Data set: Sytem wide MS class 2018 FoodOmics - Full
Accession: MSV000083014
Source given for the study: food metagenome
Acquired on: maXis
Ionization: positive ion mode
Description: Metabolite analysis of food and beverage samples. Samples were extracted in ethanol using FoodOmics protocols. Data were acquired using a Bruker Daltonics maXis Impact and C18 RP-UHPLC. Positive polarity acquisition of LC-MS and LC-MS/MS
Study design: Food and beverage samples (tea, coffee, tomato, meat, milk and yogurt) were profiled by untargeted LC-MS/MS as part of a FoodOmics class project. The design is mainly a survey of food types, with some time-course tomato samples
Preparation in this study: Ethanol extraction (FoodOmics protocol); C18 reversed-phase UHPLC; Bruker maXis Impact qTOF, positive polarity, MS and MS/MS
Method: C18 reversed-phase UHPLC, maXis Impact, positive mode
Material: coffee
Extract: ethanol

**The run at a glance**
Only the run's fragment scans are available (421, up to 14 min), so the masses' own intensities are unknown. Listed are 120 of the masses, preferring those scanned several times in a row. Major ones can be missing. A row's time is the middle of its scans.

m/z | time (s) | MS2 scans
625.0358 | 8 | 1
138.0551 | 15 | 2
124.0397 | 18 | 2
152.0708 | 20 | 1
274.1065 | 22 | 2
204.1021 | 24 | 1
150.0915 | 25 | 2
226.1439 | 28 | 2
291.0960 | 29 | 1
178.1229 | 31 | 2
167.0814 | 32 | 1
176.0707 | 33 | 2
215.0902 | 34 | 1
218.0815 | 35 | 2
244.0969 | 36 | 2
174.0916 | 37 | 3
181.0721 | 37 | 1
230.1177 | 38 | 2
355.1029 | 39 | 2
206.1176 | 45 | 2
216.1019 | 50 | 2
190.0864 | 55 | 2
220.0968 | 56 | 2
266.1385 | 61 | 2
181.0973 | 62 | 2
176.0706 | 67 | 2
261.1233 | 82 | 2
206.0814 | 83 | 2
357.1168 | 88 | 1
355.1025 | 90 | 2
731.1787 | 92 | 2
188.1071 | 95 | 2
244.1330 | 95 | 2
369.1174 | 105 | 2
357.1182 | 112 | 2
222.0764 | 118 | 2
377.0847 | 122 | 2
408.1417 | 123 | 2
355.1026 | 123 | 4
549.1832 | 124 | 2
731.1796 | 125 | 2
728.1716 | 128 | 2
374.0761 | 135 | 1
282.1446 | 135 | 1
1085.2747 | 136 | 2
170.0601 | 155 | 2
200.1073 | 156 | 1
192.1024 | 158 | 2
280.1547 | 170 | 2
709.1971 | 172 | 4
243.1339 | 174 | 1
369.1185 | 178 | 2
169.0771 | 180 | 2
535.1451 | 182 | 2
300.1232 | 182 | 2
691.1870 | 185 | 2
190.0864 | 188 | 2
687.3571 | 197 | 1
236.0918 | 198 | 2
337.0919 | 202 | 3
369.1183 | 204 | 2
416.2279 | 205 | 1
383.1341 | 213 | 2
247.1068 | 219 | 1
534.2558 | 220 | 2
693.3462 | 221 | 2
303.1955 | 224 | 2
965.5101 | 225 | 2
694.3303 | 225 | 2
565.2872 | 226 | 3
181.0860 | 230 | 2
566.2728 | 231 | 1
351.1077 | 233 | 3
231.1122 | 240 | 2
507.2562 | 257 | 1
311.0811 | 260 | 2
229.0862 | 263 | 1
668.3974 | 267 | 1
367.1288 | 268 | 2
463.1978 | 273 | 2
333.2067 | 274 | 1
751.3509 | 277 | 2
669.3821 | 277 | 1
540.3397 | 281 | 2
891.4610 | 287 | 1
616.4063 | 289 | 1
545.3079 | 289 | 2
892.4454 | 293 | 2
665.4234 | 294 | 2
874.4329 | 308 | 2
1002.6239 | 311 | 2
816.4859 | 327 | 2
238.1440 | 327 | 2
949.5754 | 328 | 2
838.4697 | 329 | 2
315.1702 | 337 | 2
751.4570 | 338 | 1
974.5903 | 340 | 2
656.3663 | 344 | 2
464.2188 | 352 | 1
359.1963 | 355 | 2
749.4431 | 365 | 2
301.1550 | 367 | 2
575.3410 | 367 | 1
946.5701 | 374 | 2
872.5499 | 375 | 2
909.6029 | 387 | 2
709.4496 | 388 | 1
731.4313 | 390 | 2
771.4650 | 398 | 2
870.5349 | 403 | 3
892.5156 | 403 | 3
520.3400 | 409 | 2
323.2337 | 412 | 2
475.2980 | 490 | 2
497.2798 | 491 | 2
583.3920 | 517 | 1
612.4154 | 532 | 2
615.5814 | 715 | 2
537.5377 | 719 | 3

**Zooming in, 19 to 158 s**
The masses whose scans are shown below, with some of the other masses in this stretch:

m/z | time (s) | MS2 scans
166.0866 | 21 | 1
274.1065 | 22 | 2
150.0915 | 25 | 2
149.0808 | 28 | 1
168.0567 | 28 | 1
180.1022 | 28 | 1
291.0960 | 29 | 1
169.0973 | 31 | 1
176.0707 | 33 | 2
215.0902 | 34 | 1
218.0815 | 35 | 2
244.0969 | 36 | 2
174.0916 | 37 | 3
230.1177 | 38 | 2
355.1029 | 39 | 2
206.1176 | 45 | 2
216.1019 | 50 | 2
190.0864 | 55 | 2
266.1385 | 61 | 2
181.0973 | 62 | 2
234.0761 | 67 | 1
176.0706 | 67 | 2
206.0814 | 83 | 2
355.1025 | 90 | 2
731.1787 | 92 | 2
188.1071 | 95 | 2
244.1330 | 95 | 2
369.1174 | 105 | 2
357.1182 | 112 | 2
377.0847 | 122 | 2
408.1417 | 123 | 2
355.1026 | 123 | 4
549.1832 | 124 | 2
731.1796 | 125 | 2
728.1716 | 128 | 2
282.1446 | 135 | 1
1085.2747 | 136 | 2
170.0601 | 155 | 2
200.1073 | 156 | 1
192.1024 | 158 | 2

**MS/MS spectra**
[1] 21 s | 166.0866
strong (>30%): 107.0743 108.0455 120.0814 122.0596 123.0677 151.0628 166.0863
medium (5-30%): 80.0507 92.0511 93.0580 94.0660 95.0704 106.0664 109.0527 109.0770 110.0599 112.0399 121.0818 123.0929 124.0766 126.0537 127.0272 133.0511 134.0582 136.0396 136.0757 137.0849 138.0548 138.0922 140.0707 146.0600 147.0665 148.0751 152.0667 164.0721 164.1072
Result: Ion C9H12NO2+, likely [M+H]+ of C9H11NO2; structure open.
Peak assignments: 94.0660: C6H8N+ (C3H4O2 lost); 109.0527: C6H7NO+•; 110.0599: C6H8NO+ (C3H4O lost); 112.0399: C5H6NO2+ (C4H6 lost); 120.0814: C8H10N+ (CH2O2 lost); 122.0596: C7H8NO+ (C2H4O lost); 123.0677: C7H9NO+•; 124.0766: C7H10NO+ (C2H2O lost); 136.0396: C7H6NO2+ (C2H6 lost); 136.0757: C8H10NO+ (CH2O lost); 138.0548: C7H8NO2+ (C2H4 lost); 138.0922: C8H12NO+ (CO lost); 140.0707: C7H10NO2+ (C2H2 lost); 148.0751: C9H10NO+ (H2O lost); 151.0628: C8H9NO2+•; 166.0863: C9H12NO2+ (precursor)

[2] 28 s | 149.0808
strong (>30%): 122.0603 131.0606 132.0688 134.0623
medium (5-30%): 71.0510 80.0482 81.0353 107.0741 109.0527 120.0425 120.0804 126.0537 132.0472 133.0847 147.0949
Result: Not annotated.

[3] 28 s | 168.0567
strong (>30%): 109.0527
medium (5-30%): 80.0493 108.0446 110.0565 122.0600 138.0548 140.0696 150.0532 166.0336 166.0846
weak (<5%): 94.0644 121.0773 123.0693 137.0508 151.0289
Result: Small ions: 80.0493 C5H6N+.

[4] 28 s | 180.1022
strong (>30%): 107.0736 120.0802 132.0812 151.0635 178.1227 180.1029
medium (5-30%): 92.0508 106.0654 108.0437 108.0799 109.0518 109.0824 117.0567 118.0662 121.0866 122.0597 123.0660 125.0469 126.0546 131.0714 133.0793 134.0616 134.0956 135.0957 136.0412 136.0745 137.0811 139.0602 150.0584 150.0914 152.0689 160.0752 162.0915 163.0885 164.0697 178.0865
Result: Ion formula probably C10H14NO2+. The call may need more than this one scan.
Peak assignments: 106.0654: C7H8N+ (C3H6O2 lost); 107.0736: C7H9N+•; 108.0437: C6H6NO+ (C4H8O lost); 118.0662: C8H8N+ (C2H6O2 lost); 120.0802: C8H10N+ (C2H4O2 lost); 122.0597: C7H8NO+ (C3H6O lost); 126.0546: C6H8NO2+ (C4H6 lost); 132.0812: C9H10N+ (CH4O2 lost); 150.0914: C9H12NO+ (CH2O lost); 151.0635: C8H9NO2+•; 162.0915: C10H12NO+ (H2O lost); 180.1029: C10H14NO2+ (precursor)
Ranked candidates for C10H13NO2 [M+H]+: 6-methyl-2-propylpyridine-3-carboxylic acid, CCCc1nc(C)ccc1C(=O)O: 24%; something else: 76%

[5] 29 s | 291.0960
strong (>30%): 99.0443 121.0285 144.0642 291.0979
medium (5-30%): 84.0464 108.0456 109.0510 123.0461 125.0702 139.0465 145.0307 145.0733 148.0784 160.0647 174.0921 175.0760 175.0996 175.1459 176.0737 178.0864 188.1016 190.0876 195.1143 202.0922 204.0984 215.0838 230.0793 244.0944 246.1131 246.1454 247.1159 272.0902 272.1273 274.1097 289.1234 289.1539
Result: Small ions: 109.0510 C4H5N4+, 99.0443 C5H7O2+.

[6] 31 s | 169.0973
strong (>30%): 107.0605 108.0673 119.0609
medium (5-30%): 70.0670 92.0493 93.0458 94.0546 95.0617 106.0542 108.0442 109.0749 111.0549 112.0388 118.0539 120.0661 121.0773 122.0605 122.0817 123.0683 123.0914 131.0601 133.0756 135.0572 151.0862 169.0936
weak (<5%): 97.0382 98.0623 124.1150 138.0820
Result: Ion C8H13N2O2+, likely [M+H]+ of C8H12N2O2; structure open. This scan alone may not settle the call.
Peak assignments: 92.0493: C6H6N+ (C2H7NO2 lost); 107.0605: C6H7N2+ (C2H6O2 lost); 108.0442: C6H6NO+ (C2H7NO lost); 111.0549: C5H7N2O+ (C3H6O lost); 112.0388: C5H6NO2+ (C3H7N lost); 119.0609: C7H7N2+; 122.0605: C7H8NO+ (CH5NO lost); 123.0914: C7H11N2+ (CH2O2 lost); 133.0756: C8H9N2+ (2 H2O lost); 151.0862: C8H11N2O+ (H2O lost)

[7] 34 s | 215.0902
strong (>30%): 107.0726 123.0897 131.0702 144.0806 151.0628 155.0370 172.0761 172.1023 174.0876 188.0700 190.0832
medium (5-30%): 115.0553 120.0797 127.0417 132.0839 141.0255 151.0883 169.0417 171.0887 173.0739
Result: Small ions: 174.0876 C6H12N3O3+, 131.0702 C6H11O3+.

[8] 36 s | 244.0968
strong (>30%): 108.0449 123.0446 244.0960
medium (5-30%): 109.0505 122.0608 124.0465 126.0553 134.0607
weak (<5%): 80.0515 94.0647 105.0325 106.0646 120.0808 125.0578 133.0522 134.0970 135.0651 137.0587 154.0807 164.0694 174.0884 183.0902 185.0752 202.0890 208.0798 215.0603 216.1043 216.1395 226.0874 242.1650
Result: Ion C14H14NO3+, likely [M+H]+ of C14H13NO3; structure open.
Peak assignments: 108.0449: C6H6NO+ (C8H8O2 lost); 122.0608: C7H8NO+ (C7H6O2 lost); 123.0446: C7H7O2+ (C7H7NO lost); 126.0553: C6H8NO2+ (C8H6O lost); 134.0607: C8H8NO+ (C6H6O2 lost); 244.0960: C14H14NO3+ (precursor)

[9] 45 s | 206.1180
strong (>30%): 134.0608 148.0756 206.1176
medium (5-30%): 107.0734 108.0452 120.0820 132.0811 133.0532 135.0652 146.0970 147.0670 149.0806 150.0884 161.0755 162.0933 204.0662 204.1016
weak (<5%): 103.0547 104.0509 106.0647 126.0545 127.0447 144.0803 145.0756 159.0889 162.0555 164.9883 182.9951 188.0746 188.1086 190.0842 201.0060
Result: Ion C12H16NO2+, likely [M+H]+ of C12H15NO2; structure open.
Peak assignments: 106.0647: C7H8N+ (C5H8O2 lost); 107.0734: C7H9N+•; 108.0452: C6H6NO+ (C6H10O lost); 126.0545: C6H8NO2+ (C6H8 lost); 132.0811: C9H10N+ (C3H6O2 lost); 134.0608: C8H8NO+ (C4H8O lost); 144.0803: C10H10N+ (C2H6O2 lost); 146.0970: C10H12N+ (C2H4O2 lost); 148.0756: C9H10NO+ (C3H6O lost); 162.0555: C9H8NO2+ (C3H8 lost); 206.1176: C12H16NO2+ (precursor)

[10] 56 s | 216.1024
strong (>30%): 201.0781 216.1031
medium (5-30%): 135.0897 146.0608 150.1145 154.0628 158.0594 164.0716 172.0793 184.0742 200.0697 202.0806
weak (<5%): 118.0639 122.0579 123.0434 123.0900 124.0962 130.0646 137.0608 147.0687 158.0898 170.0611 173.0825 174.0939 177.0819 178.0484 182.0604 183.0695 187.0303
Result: Candidate ion formulas, none certain: C13H14NO2+ 0.13.

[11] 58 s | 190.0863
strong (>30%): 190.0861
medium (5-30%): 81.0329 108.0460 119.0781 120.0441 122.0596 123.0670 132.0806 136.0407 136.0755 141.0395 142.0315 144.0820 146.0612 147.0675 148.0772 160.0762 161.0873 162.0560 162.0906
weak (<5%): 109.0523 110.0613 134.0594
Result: Ion formula probably C11H12NO2+. The call may need more than this one scan.
Peak assignments: 81.0329: C5H5O+ (C6H7NO lost); 109.0523: C6H7NO+•; 120.0441: C7H6NO+ (C4H6O lost); 122.0596: C7H8NO+ (C4H4O lost); 132.0806: C9H10N+ (C2H2O2 lost); 134.0594: C8H8NO+ (C3H4O lost); 136.0755: C8H10NO+ (C3H2O lost); 147.0675: C9H9NO+•; 160.0762: C10H10NO+ (CH2O lost); 162.0560: C9H8NO2+ (C2H4 lost); 162.0906: C10H12NO+ (CO lost); 190.0861: C11H12NO2+ (precursor)

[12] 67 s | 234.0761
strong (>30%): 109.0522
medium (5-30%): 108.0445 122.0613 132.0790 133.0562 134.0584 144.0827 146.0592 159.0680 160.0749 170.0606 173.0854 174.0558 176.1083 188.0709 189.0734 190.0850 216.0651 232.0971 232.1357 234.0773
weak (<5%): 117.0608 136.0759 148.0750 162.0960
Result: Ion formula probably C12H12NO4+.
Peak assignments: 108.0445: C6H6NO+ (C6H6O3 lost); 109.0522: C6H7NO+•; 136.0759: C8H10NO+ (C4H2O3 lost); 146.0592: C9H8NO+ (C3H4O3 lost); 148.0750: C9H10NO+ (C3H2O3 lost); 160.0749: C10H10NO+ (C2H2O3 lost); 170.0606: C11H8NO+ (CH2O2 + H2O lost); 174.0558: C10H8NO2+ (C2H4O2 lost); 188.0709: C11H10NO2+ (CH2O2 lost); 216.0651: C12H10NO3+ (H2O lost); 234.0773: C12H12NO4+ (precursor)

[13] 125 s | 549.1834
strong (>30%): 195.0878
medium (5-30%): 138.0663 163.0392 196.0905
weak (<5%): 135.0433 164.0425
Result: Candidate ion formulas, none certain: C25H33N4O6S2+ 0.09. Small ions: 138.0663 C6H8N3O+.

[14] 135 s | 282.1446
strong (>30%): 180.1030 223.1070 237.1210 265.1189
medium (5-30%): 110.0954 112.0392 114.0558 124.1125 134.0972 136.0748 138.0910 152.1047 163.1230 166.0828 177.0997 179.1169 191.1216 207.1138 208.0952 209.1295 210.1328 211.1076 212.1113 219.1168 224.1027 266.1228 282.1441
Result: Ion formula probably C13H20N3O4+.
Peak assignments: 112.0392: C5H6NO2+ (C8H14N2O2 lost); 114.0558: C5H8NO2+ (C8H12N2O2 lost); 124.1125: C8H14N+ (C5H6N2O4 lost); 134.0972: C9H12N+ (C4H8N2O4 lost); 138.0910: C8H12NO+ (C5H8N2O3 lost); 163.1230: C10H15N2+ (C3H5NO4 lost); 166.0828: C4H12N3O4+ (C9H8 lost); 180.1030: C10H14NO2+ (C3H6N2O2 lost); 207.1138: C11H15N2O2+ (C2H5NO2 lost); 209.1295: C11H17N2O2+ (C2H3NO2 lost); 211.1076: C10H15N2O3+ (C3H5NO lost); 223.1070: C11H15N2O3+ (C2H5NO lost); 224.1027: C10H14N3O3+ (C3H6O lost); 265.1189: C13H17N2O4+ (NH3 lost); 282.1441: C13H20N3O4+ (precursor)

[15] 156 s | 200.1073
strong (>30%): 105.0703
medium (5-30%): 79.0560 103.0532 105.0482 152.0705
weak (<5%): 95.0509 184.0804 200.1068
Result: Ion formula probably C13H14NO+. The call may need more than this one scan.
Peak assignments: 105.0703: C8H9+ (C5H5NO lost); 200.1068: C13H14NO+ (precursor)

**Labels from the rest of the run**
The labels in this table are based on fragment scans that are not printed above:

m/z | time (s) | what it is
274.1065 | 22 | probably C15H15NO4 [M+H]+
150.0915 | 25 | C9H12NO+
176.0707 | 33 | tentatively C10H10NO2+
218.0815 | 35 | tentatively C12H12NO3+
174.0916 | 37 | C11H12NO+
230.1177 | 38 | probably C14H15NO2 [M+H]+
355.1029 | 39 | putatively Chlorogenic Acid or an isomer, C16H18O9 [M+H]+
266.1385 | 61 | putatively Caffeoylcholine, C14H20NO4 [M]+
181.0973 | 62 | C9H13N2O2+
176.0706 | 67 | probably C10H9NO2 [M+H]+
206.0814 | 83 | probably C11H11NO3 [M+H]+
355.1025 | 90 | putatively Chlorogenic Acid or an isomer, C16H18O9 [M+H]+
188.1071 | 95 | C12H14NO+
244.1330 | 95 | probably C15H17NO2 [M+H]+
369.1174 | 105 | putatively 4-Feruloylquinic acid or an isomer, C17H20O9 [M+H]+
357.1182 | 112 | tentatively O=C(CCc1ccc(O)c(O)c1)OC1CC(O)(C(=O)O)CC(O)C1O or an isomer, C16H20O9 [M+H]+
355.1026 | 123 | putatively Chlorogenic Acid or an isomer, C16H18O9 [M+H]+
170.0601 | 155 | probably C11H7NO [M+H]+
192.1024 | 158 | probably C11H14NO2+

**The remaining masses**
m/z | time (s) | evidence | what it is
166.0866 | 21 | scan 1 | probably C9H11NO2 [M+H]+
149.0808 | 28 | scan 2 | unassigned
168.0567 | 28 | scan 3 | unassigned
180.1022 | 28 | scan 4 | tentatively C10H14NO2+
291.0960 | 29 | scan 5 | unassigned
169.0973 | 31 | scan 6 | probably C8H12N2O2 [M+H]+
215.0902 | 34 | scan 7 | unassigned
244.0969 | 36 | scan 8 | probably C14H13NO3 [M+H]+
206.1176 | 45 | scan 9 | probably C12H15NO2 [M+H]+
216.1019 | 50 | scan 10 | unassigned
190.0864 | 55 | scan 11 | tentatively C11H12NO2+
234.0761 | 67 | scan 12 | tentatively C12H12NO4+
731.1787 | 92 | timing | probably [2M+Na]+ of the molecule that gives 355.1025 (putatively Chlorogenic Acid or an isomer)
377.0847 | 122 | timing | probably [M+Na]+ of the molecule that gives 355.1026 (putatively Chlorogenic Acid or an isomer)
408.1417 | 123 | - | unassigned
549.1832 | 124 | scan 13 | unassigned
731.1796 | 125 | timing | probably [2M+Na]+ of the molecule that gives 355.1026 (putatively Chlorogenic Acid or an isomer)
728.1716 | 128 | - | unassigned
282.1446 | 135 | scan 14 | tentatively C13H20N3O4+
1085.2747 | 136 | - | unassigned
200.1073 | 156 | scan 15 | tentatively C13H14NO+

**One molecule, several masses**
- At 90 s, 2 masses probably come from one molecule, putatively Chlorogenic Acid or an isomer (C16H18O9): 355.1025 [M+H]+ and 731.1787 [2M+Na]+.
- At 123 s, 3 masses probably come from one molecule, putatively Chlorogenic Acid or an isomer (C16H18O9): 355.1026 [M+H]+, 377.0847 [M+Na]+ and 731.1796 [2M+Na]+.